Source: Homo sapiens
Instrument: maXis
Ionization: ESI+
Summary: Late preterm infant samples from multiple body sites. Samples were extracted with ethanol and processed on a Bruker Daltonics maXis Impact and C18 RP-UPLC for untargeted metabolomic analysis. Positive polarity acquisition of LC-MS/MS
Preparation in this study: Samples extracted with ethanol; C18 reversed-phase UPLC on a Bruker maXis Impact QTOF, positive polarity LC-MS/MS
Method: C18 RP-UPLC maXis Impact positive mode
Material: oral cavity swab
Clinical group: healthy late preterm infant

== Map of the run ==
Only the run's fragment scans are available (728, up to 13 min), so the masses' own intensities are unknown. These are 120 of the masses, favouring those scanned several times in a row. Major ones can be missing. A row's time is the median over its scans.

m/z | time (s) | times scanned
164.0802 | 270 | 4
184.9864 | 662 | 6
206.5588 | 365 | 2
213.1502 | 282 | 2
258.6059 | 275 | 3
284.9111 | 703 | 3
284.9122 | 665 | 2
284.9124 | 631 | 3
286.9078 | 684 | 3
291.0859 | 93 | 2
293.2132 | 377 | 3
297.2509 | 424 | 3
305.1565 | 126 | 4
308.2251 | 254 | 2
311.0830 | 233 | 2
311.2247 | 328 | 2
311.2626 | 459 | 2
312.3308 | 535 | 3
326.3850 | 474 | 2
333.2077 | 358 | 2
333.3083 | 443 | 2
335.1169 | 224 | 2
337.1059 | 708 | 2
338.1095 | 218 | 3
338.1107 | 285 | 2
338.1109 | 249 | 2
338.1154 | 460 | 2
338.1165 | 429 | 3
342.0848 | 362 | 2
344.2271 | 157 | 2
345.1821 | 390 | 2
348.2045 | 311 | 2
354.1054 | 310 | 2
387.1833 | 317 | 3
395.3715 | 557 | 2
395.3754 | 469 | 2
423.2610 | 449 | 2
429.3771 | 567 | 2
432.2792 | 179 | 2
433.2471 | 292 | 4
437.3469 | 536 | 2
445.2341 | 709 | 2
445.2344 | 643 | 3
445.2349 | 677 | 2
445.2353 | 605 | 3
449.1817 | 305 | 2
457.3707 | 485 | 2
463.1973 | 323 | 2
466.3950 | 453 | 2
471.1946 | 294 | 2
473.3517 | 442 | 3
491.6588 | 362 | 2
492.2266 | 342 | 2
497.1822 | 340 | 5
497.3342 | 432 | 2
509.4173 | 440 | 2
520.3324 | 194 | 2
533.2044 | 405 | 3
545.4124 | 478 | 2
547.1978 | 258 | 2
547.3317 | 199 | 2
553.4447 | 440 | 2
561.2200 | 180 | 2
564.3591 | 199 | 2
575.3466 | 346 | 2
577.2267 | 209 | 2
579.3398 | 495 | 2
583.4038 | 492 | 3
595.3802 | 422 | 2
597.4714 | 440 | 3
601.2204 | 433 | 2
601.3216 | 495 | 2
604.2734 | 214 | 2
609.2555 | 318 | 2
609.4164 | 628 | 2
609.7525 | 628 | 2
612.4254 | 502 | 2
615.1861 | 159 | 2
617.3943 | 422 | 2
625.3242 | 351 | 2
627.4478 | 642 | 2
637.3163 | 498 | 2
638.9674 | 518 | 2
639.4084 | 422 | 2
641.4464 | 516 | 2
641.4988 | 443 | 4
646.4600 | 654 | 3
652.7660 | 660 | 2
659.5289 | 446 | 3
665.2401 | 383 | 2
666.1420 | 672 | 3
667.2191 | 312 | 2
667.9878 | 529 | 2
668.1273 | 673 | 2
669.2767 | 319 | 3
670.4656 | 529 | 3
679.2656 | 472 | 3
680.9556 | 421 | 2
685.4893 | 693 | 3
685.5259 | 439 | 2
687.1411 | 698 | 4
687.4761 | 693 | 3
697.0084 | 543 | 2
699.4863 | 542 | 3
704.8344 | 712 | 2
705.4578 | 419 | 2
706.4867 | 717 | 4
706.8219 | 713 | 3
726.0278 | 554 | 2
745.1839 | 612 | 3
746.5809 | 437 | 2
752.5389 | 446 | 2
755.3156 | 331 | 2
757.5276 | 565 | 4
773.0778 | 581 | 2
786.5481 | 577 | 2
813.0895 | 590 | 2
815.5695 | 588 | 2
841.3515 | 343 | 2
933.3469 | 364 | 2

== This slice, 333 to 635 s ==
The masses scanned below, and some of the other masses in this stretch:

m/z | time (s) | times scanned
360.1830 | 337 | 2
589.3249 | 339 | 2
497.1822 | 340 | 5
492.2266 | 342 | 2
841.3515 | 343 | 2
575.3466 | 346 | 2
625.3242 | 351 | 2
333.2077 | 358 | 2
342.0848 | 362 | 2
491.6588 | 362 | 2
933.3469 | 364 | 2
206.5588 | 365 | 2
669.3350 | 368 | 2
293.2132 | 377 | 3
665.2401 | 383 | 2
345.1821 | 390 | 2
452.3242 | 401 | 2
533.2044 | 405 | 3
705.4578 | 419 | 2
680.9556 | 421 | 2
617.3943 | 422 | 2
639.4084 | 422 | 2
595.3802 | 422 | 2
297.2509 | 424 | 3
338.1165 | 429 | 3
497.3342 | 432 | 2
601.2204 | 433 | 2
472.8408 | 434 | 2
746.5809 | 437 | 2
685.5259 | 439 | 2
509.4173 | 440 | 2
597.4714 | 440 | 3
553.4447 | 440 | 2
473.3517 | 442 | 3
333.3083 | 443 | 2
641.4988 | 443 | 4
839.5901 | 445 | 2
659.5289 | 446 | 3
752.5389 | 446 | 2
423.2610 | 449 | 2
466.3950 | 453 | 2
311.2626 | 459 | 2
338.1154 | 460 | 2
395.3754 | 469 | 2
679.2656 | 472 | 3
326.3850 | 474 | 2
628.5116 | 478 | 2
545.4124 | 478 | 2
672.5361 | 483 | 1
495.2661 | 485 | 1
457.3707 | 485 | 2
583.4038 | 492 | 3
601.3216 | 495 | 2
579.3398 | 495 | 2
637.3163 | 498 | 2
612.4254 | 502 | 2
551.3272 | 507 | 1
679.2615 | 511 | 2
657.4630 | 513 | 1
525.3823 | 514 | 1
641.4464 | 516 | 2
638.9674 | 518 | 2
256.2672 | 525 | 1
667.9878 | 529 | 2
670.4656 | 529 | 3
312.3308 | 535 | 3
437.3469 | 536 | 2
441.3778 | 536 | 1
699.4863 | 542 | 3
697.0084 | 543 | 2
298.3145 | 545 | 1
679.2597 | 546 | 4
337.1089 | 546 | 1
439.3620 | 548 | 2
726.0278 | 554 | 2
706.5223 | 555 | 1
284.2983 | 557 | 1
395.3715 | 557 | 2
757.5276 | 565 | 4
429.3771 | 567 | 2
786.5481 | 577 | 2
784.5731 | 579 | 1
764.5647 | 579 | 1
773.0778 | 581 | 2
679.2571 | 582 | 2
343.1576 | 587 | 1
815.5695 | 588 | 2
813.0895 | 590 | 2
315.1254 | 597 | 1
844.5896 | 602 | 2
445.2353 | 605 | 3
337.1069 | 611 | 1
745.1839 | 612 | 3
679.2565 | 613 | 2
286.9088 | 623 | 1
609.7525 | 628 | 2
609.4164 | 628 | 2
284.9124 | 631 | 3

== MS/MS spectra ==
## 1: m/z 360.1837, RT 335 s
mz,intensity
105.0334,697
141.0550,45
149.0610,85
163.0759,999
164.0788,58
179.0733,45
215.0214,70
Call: [M+NH4]+ of C20H22O5; best candidate, uncertain: Di(propylene glycol) dibenzoate, CC(COCC(C)OC(=O)c1ccccc1)OC(=O)c1ccccc1. Confidence 0.62. Class: Benzene and substituted derivatives.
Ranked candidates for C20H22O5 [M+NH4]+: Di(propylene glycol) dibenzoate, CC(COCC(C)OC(=O)c1ccccc1)OC(=O)c1ccccc1, p=62% | 2-(2-benzoyloxypropoxy)propyl benzoate, CC(COC(=O)c1ccccc1)OCC(C)OC(=O)c1ccccc1, p=14% | 2-(1-benzoyloxypropan-2-yloxy)propyl benzoate, CC(COC(=O)c1ccccc1)OC(C)COC(=O)c1ccccc1, p=6% | 3-(3-benzoyloxypropoxy)propyl benzoate, O=C(OCCCOCCCOC(=O)c1ccccc1)c1ccccc1, p=4% | other, p=14%
Peak formulas, by exact mass: 105.0334 C7H5O+ | 141.0550 C7H9O3+ | 149.0610 C9H9O2+ | 163.0759 C10H11O2+ loss of C10H15NO3

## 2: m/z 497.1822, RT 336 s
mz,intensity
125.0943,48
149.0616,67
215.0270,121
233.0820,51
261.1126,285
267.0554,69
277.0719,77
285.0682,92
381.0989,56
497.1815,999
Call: C25H30NaO9+; most likely C25H30O9 as [M+Na]+. No structure assigned. Confidence 0.85. Class: Benzene and substituted derivatives. A better scan would help confirm this.
Peak formulas, by exact mass: 125.0943 C6H14NaO+ | 149.0616 C9H9O2+ | 233.0820 C13H13O4+ | 381.0989 C19H18NaO7+ loss of C6H12O2 | 497.1815 C25H30NaO9+ precursor

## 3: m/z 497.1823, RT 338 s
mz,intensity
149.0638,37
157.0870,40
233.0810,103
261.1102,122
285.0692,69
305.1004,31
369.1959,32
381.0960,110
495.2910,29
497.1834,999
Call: C25H30NaO9+; most likely C25H30O9 as [M+Na]+. No structure assigned. Confidence 0.87. Class: Benzene and substituted derivatives. A better scan would help confirm this.
Peak formulas, by exact mass: 157.0870 C8H13O3+ | 381.0960 C19H18NaO7+ loss of C6H12O2 | 497.1834 C25H30NaO9+ precursor

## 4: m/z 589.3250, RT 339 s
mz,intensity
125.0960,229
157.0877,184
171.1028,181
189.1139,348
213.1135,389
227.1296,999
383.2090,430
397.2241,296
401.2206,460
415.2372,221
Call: Best ion formula, uncertain: C29H49O12+.
Peak formulas, by exact mass: 125.0960 C8H13O+ | 157.0877 C8H13O3+ | 171.1028 C9H15O3+ | 189.1139 C9H17O4+ | 213.1135 C11H17O4+ | 227.1296 C12H19O4+ | 383.2090 C20H31O7+ | 397.2241 C21H33O7+ loss of C8H16O5 | 401.2206 C20H33O8+ loss of C9H16O4 | 415.2372 C21H35O8+ loss of C8H14O4

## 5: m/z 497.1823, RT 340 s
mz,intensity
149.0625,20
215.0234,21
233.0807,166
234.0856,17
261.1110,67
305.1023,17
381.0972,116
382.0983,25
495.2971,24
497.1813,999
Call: C25H30NaO9+; most likely C25H30O9 as [M+Na]+. No structure assigned. Confidence 0.86. Class: Benzene and substituted derivatives. A better scan would help confirm this.
Peak formulas, by exact mass: 381.0972 C19H18NaO7+ loss of C6H12O2 | 497.1813 C25H30NaO9+ precursor

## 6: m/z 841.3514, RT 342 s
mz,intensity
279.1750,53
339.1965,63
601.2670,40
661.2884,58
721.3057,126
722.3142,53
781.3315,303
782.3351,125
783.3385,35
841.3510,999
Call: Precursor loses C2H4O2 to 781.3315, C6H12O6 to 661.2884. No confident formula. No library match.

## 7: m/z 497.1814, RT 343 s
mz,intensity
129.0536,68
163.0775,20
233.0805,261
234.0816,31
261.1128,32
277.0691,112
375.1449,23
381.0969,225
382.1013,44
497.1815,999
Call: C25H30NaO9+; most likely C25H30O9 as [M+Na]+. No structure assigned. Confidence 0.89. Class: Benzene and substituted derivatives.
Peak formulas, by exact mass: 163.0775 C10H11O2+ | 381.0969 C19H18NaO7+ loss of C6H12O2 | 497.1815 C25H30NaO9+ precursor

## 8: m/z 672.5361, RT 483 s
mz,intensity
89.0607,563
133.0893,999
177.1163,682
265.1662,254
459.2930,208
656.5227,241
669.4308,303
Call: Best ion formula, uncertain: C34H74NO11+. Confidence 0.80. Class: Organooxygen compounds.
Peak formulas, by exact mass: 89.0607 C4H9O2+ | 265.1662 C12H25O6+

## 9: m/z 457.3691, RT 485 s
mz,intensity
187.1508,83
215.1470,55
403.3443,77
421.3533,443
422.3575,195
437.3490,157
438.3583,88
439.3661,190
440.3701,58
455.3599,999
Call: Ranked ion formulas (unconfirmed): C27H53O3S+ 0.09. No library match.

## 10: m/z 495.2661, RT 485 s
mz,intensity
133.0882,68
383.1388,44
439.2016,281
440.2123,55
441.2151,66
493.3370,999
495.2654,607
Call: Best ion formula, uncertain: C30H40O4P+. A better scan would help confirm this.

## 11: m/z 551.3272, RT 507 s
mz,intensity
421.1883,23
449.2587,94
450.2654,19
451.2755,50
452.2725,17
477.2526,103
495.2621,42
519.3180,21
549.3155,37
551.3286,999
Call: C33H44FN2O4+; most likely C33H43FN2O4 as [M+H]+. No structure assigned. A better scan would help confirm this. Confidence 0.71.
Ranked candidates for C33H43FN2O4 [M+H]+: Cc1nc2c(cc(C3CCC(C)(C)CC3)n2C)c(-c2cc(F)c3c(c2C)CCCO3)c1C(OC(C)(C)C)C(=O)O, p=27% | other, p=73%
Peak formulas, by exact mass: 421.1883 C25H26FN2O3+ loss of C8H18O | 450.2654 C28H36NO4+ loss of C5H8FN | 452.2725 C32H35FN+ | 477.2526 C29H34FN2O3+ loss of C4H10O | 495.2621 C29H36FN2O4+ loss of C4H8 | 519.3180 C32H43N2O4+ loss of CHF | 551.3286 C33H44FN2O4+ precursor

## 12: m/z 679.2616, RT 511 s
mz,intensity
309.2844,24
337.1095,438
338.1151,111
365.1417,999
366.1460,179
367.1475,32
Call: Ranked ion formulas (unconfirmed): C33H43O15+ 0.40. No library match.

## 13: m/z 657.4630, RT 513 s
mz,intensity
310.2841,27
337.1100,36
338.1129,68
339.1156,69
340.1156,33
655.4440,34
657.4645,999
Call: Best ion formula, uncertain: C34H66NaO10+. This ion alone may not settle the call.

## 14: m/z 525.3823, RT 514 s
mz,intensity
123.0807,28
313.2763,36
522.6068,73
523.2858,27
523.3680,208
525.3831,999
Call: Best ion formula, uncertain: C28H54NaO7+. A better scan would help confirm this.

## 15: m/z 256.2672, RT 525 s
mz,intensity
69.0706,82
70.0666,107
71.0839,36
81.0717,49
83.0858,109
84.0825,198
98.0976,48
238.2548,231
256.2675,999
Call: Precursor loses H2O to 238.2548. By mass alone: 98.0976 C6H12N+, 84.0825 C5H10N+, 70.0666 C4H8N+, 69.0706 C5H9+. No confident formula. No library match.

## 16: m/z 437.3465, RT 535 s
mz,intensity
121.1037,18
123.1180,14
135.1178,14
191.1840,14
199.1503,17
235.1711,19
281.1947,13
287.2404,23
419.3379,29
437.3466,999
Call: Ion formula C30H45O2+; adduct and structure open. Confidence 0.98. Class: Prenol lipids. A better scan would help confirm this.
Ranked candidates for C30H44O2 [M+H]+: CC1CCC2(C)CCC3(C)C(=CC(=O)C4C5(C)C=CC(=O)C(C)(C)C5CCC43C)C2C1C (in silico), p=5% | CC1(C)CCC2(C)CCC3(C)C(=CC(=O)C4C5(C)C=CC(=O)C(C)(C)C5CCC43C)C2C1 (in silico), p=5% | other, p=90%
Peak formulas, by exact mass: 123.1180 C9H15+ | 135.1178 C10H15+ | 199.1503 C15H19+ | 235.1711 C15H23O2+ | 287.2404 C20H31O+ loss of C10H14O | 437.3466 C30H45O2+ precursor

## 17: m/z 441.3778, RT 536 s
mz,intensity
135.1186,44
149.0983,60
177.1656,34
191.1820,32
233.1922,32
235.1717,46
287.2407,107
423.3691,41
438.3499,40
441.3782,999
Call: Best ion formula, uncertain: C30H49O2+. A better scan would help confirm this. Confidence 0.80.
Ranked candidates for C30H48O2 [M+H]+: 11-oxo-alpha-amyrin, CC1CCC2(C)CCC3(C)C(=CC(=O)C4C5(C)CCC(O)C(C)(C)C5CCC43C)C2C1C, p=11% | 11-oxo-beta-amyrin, CC1(C)CCC2(C)CCC3(C)C(=CC(=O)C4C5(C)CCC(O)C(C)(C)C5CCC43C)C2C1, p=9% | other, p=80%
Peak formulas, by exact mass: 135.1186 C10H15+ | 149.0983 C10H13O+ | 177.1656 C13H21+ | 191.1820 C14H23+ | 233.1922 C16H25O+ | 235.1717 C15H23O2+ | 287.2407 C20H31O+ loss of C10H18O | 441.3782 C30H49O2+ precursor

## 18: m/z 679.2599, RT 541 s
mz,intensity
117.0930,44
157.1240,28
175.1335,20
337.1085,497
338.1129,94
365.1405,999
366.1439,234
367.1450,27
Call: Ranked ion formulas (unconfirmed): C33H43O15+ 0.40; C31H44NaO15+ 0.09. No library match.

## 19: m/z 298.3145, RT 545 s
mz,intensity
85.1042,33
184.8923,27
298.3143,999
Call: Best ion formula, uncertain: C19H40NO+. A better scan would help confirm this.

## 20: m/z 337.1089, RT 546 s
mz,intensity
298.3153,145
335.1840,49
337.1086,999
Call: Best ion formula, uncertain: C18H18NaO5+. A better scan would help confirm this.

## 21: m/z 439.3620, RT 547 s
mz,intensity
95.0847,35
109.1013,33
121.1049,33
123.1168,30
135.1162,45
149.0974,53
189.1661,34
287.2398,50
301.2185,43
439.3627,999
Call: C30H47O2+; most likely C30H46O2 as [M+H]+. No structure assigned. Confidence 0.86. Class: Prenol lipids. A better scan would help confirm this.
Ranked candidates for C30H46O2 [M+H]+: CC1(CO)CCC2(C)CCC3(C)C(=CC(=O)C4C5(C)CC=CC(C)(C)C5CCC43C)C2C1, p=6% | CC1CCC2(C)CCC3(C)C(=CC(=O)C4C5(C)CCC(=O)C(C)(C)C5CCC43C)C2C1C, p=5% | Olean-12-ene-3,11-dione, CC1(C)CCC2(C)CCC3(C)C(=CC(=O)C4C5(C)CCC(=O)C(C)(C)C5CCC43C)C2C1, p=5% | other, p=84%
Peak formulas, by exact mass: 95.0847 C7H11+ | 109.1013 C8H13+ | 123.1168 C9H15+ | 135.1162 C10H15+ | 149.0974 C10H13O+ | 189.1661 C14H21+ | 287.2398 C20H31O+ loss of C10H16O | 301.2185 C20H29O2+ loss of C10H18 | 439.3627 C30H47O2+ precursor

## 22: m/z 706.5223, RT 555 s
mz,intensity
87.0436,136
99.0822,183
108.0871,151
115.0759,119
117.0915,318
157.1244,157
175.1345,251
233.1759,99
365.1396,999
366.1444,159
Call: By mass alone: 157.1244 C9H17O2+, 99.0822 C6H11O+, 87.0436 C4H7O2+. No confident formula. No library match.

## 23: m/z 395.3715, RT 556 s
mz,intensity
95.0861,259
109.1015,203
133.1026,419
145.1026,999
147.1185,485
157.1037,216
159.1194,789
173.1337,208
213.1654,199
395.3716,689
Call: Best ion formula, uncertain: C29H47+. Confidence 0.85. Class: Steroids and steroid derivatives. A better scan would help confirm this.
Ranked candidates: Ikshusterol, CCC(CCC(C)C1CCC2C3C(O)C=C4CC(O)CCC4(C)C3CCC12C)C(C)C as [M+H-2H2O]+, p=13% | Stigmast-4-ene-3,6-diol, CCC(CCC(C)C1CCC2C3CC(O)C4=CC(O)CCC4(C)C3CCC12C)C(C)C as [M+H-2H2O]+, p=3% | CCC(CCC(C)C1CCC2C3C=CC4=CC=CCC4(C)C3CCC12C)C(C)C as [M+H]+, p=3% | other, p=81%
Peak formulas, by exact mass: 95.0861 C7H11+ | 109.1015 C8H13+ | 133.1026 C10H13+ | 145.1026 C11H13+ | 147.1185 C11H15+ | 173.1337 C13H17+ | 213.1654 C16H21+ loss of C13H26 | 395.3716 C29H47+ precursor

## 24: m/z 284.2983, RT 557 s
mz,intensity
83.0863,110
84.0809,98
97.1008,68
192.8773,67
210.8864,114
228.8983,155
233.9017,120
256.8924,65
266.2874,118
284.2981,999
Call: C18H38NO+; most likely C18H37NO as [M+H]+. No structure assigned.

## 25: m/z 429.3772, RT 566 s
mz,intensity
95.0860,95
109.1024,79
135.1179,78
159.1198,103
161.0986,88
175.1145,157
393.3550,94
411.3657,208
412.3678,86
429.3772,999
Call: [M+H]+ of C29H48O2; a weak lead is CCC(CCC(C)C1CCC2C3C(=O)C=C4CC(O)CCC4(C)C3CCC12C)C(C)C or something close to it. Confidence 0.51. Class: Steroids and steroid derivatives.
Ranked candidates for C29H48O2 [M+H]+: CCC(CCC(C)C1CCC2C3C(=O)C=C4CC(O)CCC4(C)C3CCC12C)C(C)C, p=35% | CCC(CCC(C)C1CCC2C3C(C=O)=C4CC(O)CCC4(C)C3CCC12C)C(C)C, p=7% | Stigmastane-3,6-dione, CCC(CCC(C)C1CCC2C3CC(=O)C4CC(=O)CCC4(C)C3CCC12C)C(C)C, p=5% | other, p=53%
Peak formulas, by exact mass: 95.0860 C7H11+ | 109.1024 C8H13+ | 135.1179 C10H15+ | 393.3550 C29H45+ loss of 2 H2O | 411.3657 C29H47O+ loss of H2O | 429.3772 C29H49O2+ precursor

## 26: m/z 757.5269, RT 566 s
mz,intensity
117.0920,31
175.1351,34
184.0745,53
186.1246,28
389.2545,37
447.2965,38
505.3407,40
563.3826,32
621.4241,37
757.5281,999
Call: Best ion formula, uncertain: C42H75N2NaO6P+. This ion alone may not settle the call. Confidence 0.88.
Peak formulas, by exact mass: 117.0920 C6H13O2+ | 186.1246 C11H17NNa+ | 757.5281 C42H75N2NaO6P+ precursor

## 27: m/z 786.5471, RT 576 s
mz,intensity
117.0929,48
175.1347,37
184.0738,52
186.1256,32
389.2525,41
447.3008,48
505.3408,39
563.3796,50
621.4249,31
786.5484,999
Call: Best ion formula, uncertain: C44H78NNaO7P+. This ion alone may not settle the call. Confidence 0.77.
Peak formulas, by exact mass: 117.0929 C6H13O2+ | 175.1347 C9H19O3+ | 186.1256 C11H17NNa+ | 786.5484 C44H78NNaO7P+ precursor

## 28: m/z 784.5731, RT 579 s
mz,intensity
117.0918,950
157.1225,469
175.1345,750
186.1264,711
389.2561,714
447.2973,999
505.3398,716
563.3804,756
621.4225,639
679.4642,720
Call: Best ion formula, uncertain: C44H83NO6PS+. A better scan would help confirm this.

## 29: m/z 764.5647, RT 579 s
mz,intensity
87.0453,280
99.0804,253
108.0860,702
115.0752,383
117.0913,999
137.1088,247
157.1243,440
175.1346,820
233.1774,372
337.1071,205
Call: Tentatively the lipid PC O-36:6 (C44H78NO7P, [M+H]+). A better scan would help confirm this. Confidence 0.68.
Peak formulas, by exact mass: 87.0453 C4H7O2+ | 99.0804 C6H11O+ | 115.0752 C6H11O2+ | 117.0913 C6H13O2+ | 157.1243 C9H17O2+ | 175.1346 C9H19O3+

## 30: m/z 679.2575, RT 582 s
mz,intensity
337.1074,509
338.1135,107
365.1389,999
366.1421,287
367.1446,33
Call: Ranked ion formulas (unconfirmed): C33H43O15+ 0.33; C31H44NaO15+ 0.10. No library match.

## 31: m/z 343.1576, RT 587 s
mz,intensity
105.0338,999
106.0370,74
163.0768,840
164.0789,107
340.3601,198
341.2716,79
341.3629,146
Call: [M+H]+ of C20H22O5; best candidate, uncertain: Di(propylene glycol) dibenzoate, CC(COCC(C)OC(=O)c1ccccc1)OC(=O)c1ccccc1. Confidence 0.59. Class: Benzene and substituted derivatives.
Ranked candidates for C20H22O5 [M+H]+: Di(propylene glycol) dibenzoate, CC(COCC(C)OC(=O)c1ccccc1)OC(=O)c1ccccc1, p=59% | 2-(2-benzoyloxypropoxy)propyl benzoate, CC(COC(=O)c1ccccc1)OCC(C)OC(=O)c1ccccc1, p=11% | 3-(3-benzoyloxypropoxy)propyl benzoate, O=C(OCCCOCCCOC(=O)c1ccccc1)c1ccccc1, p=10% | 2-(1-benzoyloxypropan-2-yloxy)propyl benzoate, CC(COC(=O)c1ccccc1)OC(C)COC(=O)c1ccccc1, p=9% | other, p=11%
Peak formulas, by exact mass: 105.0338 C7H5O+ | 163.0768 C10H11O2+ loss of C10H12O3

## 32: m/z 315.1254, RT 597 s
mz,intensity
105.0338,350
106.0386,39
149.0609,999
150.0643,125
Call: Likely Diethylene glycol dibenzoate, O=C(OCCOCCOC(=O)c1ccccc1)c1ccccc1 or a close isomer (C18H18O5, [M+H]+). Confidence 0.89.
Ranked candidates for C18H18O5 [M+H]+: Diethylene glycol dibenzoate, O=C(OCCOCCOC(=O)c1ccccc1)c1ccccc1, p=45% | other, p=55%
Peak formulas, by exact mass: 105.0338 C7H5O+ | 149.0609 C9H9O2+ loss of C9H10O3

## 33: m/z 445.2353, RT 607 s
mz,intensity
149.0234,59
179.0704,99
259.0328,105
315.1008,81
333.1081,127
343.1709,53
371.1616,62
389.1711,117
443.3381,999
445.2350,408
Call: Best ion formula, uncertain: C20H39NaO7P+. A better scan would help confirm this.

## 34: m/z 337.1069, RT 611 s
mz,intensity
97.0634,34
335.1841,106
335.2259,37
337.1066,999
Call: Best ion formula, uncertain: C18H18NaO5+. A better scan would help confirm this.

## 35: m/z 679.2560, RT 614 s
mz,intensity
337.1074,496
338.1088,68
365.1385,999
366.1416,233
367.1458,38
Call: Ranked ion formulas (unconfirmed): C40H39O10+ 0.18. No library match.

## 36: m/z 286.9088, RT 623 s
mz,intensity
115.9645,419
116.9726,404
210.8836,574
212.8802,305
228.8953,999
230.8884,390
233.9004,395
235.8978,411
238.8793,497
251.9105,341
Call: Reads as inorganic or metal-containing ion. Confidence 0.80.

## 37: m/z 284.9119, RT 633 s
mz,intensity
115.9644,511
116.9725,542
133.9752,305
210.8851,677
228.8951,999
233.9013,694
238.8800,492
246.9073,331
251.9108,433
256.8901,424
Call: Reads as inorganic or metal-containing ion. Confidence 0.80.

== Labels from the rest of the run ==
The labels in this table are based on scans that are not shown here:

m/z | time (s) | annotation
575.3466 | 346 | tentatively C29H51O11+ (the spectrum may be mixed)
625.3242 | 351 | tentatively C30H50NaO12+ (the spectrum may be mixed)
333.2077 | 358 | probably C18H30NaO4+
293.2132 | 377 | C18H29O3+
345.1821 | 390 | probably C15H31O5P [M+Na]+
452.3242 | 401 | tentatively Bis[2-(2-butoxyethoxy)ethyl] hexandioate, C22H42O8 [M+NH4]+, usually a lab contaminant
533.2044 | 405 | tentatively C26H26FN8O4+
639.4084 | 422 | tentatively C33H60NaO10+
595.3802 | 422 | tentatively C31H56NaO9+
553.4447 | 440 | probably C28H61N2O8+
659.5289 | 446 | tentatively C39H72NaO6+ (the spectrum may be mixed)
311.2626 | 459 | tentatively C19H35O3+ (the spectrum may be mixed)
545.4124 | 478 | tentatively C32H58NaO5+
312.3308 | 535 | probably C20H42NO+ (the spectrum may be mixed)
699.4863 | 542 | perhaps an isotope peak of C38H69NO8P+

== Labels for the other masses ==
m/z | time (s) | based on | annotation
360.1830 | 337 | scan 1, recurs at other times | tentatively Di(propylene glycol) dibenzoate, C20H22O5 [M+NH4]+, usually a lab contaminant (perhaps background, or a peak's tail)
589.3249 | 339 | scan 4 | tentatively C29H49O12+
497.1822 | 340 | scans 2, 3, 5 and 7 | probably C25H30O9 [M+Na]+
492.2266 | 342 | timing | probably [M+NH4]+ of the molecule that gives 497.1822 (C25H30O9)
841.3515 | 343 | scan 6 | unlabelled
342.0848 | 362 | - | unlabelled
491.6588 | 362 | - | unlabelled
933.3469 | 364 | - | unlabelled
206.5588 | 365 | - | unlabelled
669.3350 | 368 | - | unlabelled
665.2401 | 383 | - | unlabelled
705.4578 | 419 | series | probably a PEG-type polymer or detergent, in a series 44.026 Da apart in neutral mass
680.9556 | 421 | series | probably a PEG-type polymer or detergent, in a series 44.026 Da apart in neutral mass
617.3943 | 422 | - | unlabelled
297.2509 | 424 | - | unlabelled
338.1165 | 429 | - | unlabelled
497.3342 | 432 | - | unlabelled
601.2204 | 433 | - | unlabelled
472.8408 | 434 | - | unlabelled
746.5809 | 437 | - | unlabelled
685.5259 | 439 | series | probably a PEG-type polymer or detergent, in a series 44.026 Da apart in neutral mass
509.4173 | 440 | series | probably a PEG-type polymer or detergent, in a series 44.026 Da apart in neutral mass
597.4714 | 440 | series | probably a PEG-type polymer or detergent, in a series 44.026 Da apart in neutral mass
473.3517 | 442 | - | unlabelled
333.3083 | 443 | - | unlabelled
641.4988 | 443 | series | probably a PEG-type polymer or detergent, in a series 44.026 Da apart in neutral mass
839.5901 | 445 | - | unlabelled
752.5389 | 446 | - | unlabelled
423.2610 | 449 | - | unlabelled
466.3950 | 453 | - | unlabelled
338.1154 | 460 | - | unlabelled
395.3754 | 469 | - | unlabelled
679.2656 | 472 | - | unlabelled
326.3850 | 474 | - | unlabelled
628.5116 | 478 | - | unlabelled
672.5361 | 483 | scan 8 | tentatively C34H74NO11+
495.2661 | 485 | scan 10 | tentatively C30H40O4P+
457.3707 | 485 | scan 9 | unlabelled
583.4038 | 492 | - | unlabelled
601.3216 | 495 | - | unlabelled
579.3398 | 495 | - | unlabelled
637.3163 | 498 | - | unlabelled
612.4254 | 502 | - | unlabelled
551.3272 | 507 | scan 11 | probably C33H43FN2O4 [M+H]+
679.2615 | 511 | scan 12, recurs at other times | unlabelled (perhaps background, or a peak's tail)
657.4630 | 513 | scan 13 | tentatively C34H66NaO10+
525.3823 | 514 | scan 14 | tentatively C28H54NaO7+
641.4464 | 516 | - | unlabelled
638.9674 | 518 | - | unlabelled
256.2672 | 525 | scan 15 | unlabelled
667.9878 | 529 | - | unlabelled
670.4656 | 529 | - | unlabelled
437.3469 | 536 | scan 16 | probably C30H45O2+
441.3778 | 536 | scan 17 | tentatively C30H49O2+
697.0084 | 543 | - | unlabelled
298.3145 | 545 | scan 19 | tentatively C19H40NO+
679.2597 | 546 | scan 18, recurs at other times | unlabelled (perhaps background, or a peak's tail)
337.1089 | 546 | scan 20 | tentatively C18H18NaO5+
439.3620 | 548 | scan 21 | probably C30H46O2 [M+H]+
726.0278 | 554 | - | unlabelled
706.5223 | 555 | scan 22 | unlabelled
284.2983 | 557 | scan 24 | probably C18H37NO [M+H]+
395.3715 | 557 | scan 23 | tentatively C29H47+
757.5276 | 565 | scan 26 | tentatively C42H75N2NaO6P+
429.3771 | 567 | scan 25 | tentatively CCC(CCC(C)C1CCC2C3C(=O)C=C4CC(O)CCC4(C)C3CCC12C)C(C)C or an isomer, C29H48O2 [M+H]+
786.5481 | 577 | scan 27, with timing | probably [M+Na]+ of the molecule that gives 764.5647 (tentatively PC O-36:6)
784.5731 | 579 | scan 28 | tentatively C44H83NO6PS+
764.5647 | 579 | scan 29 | tentatively PC O-36:6, C44H78NO7P [M+H]+
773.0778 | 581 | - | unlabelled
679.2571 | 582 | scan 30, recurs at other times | unlabelled (perhaps background, or a peak's tail)
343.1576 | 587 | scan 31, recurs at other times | tentatively Di(propylene glycol) dibenzoate, C20H22O5 [M+H]+, usually a lab contaminant (perhaps background, or a peak's tail)
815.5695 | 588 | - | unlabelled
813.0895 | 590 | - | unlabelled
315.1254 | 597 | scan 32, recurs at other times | likely Diethylene glycol dibenzoate or an isomer, C18H18O5 [M+H]+, usually a lab contaminant (perhaps background, or a peak's tail)
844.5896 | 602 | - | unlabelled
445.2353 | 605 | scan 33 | tentatively C20H39NaO7P+
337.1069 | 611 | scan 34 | tentatively C18H18NaO5+
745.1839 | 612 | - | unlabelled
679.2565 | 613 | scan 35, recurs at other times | unlabelled (perhaps background, or a peak's tail)
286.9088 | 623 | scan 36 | probably an inorganic or metal-containing ion
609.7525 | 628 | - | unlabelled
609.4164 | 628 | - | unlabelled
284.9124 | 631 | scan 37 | probably an inorganic or metal-containing ion

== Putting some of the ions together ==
- At 340 s, 2 masses probably come from one molecule, C25H30O9: 497.1822 [M+Na]+ and 492.2266 [M+NH4]+.
- At 579 s, 2 masses probably come from one molecule, tentatively PC O-36:6 (C44H78NO7P): 764.5647 [M+H]+ and 786.5481 [M+Na]+.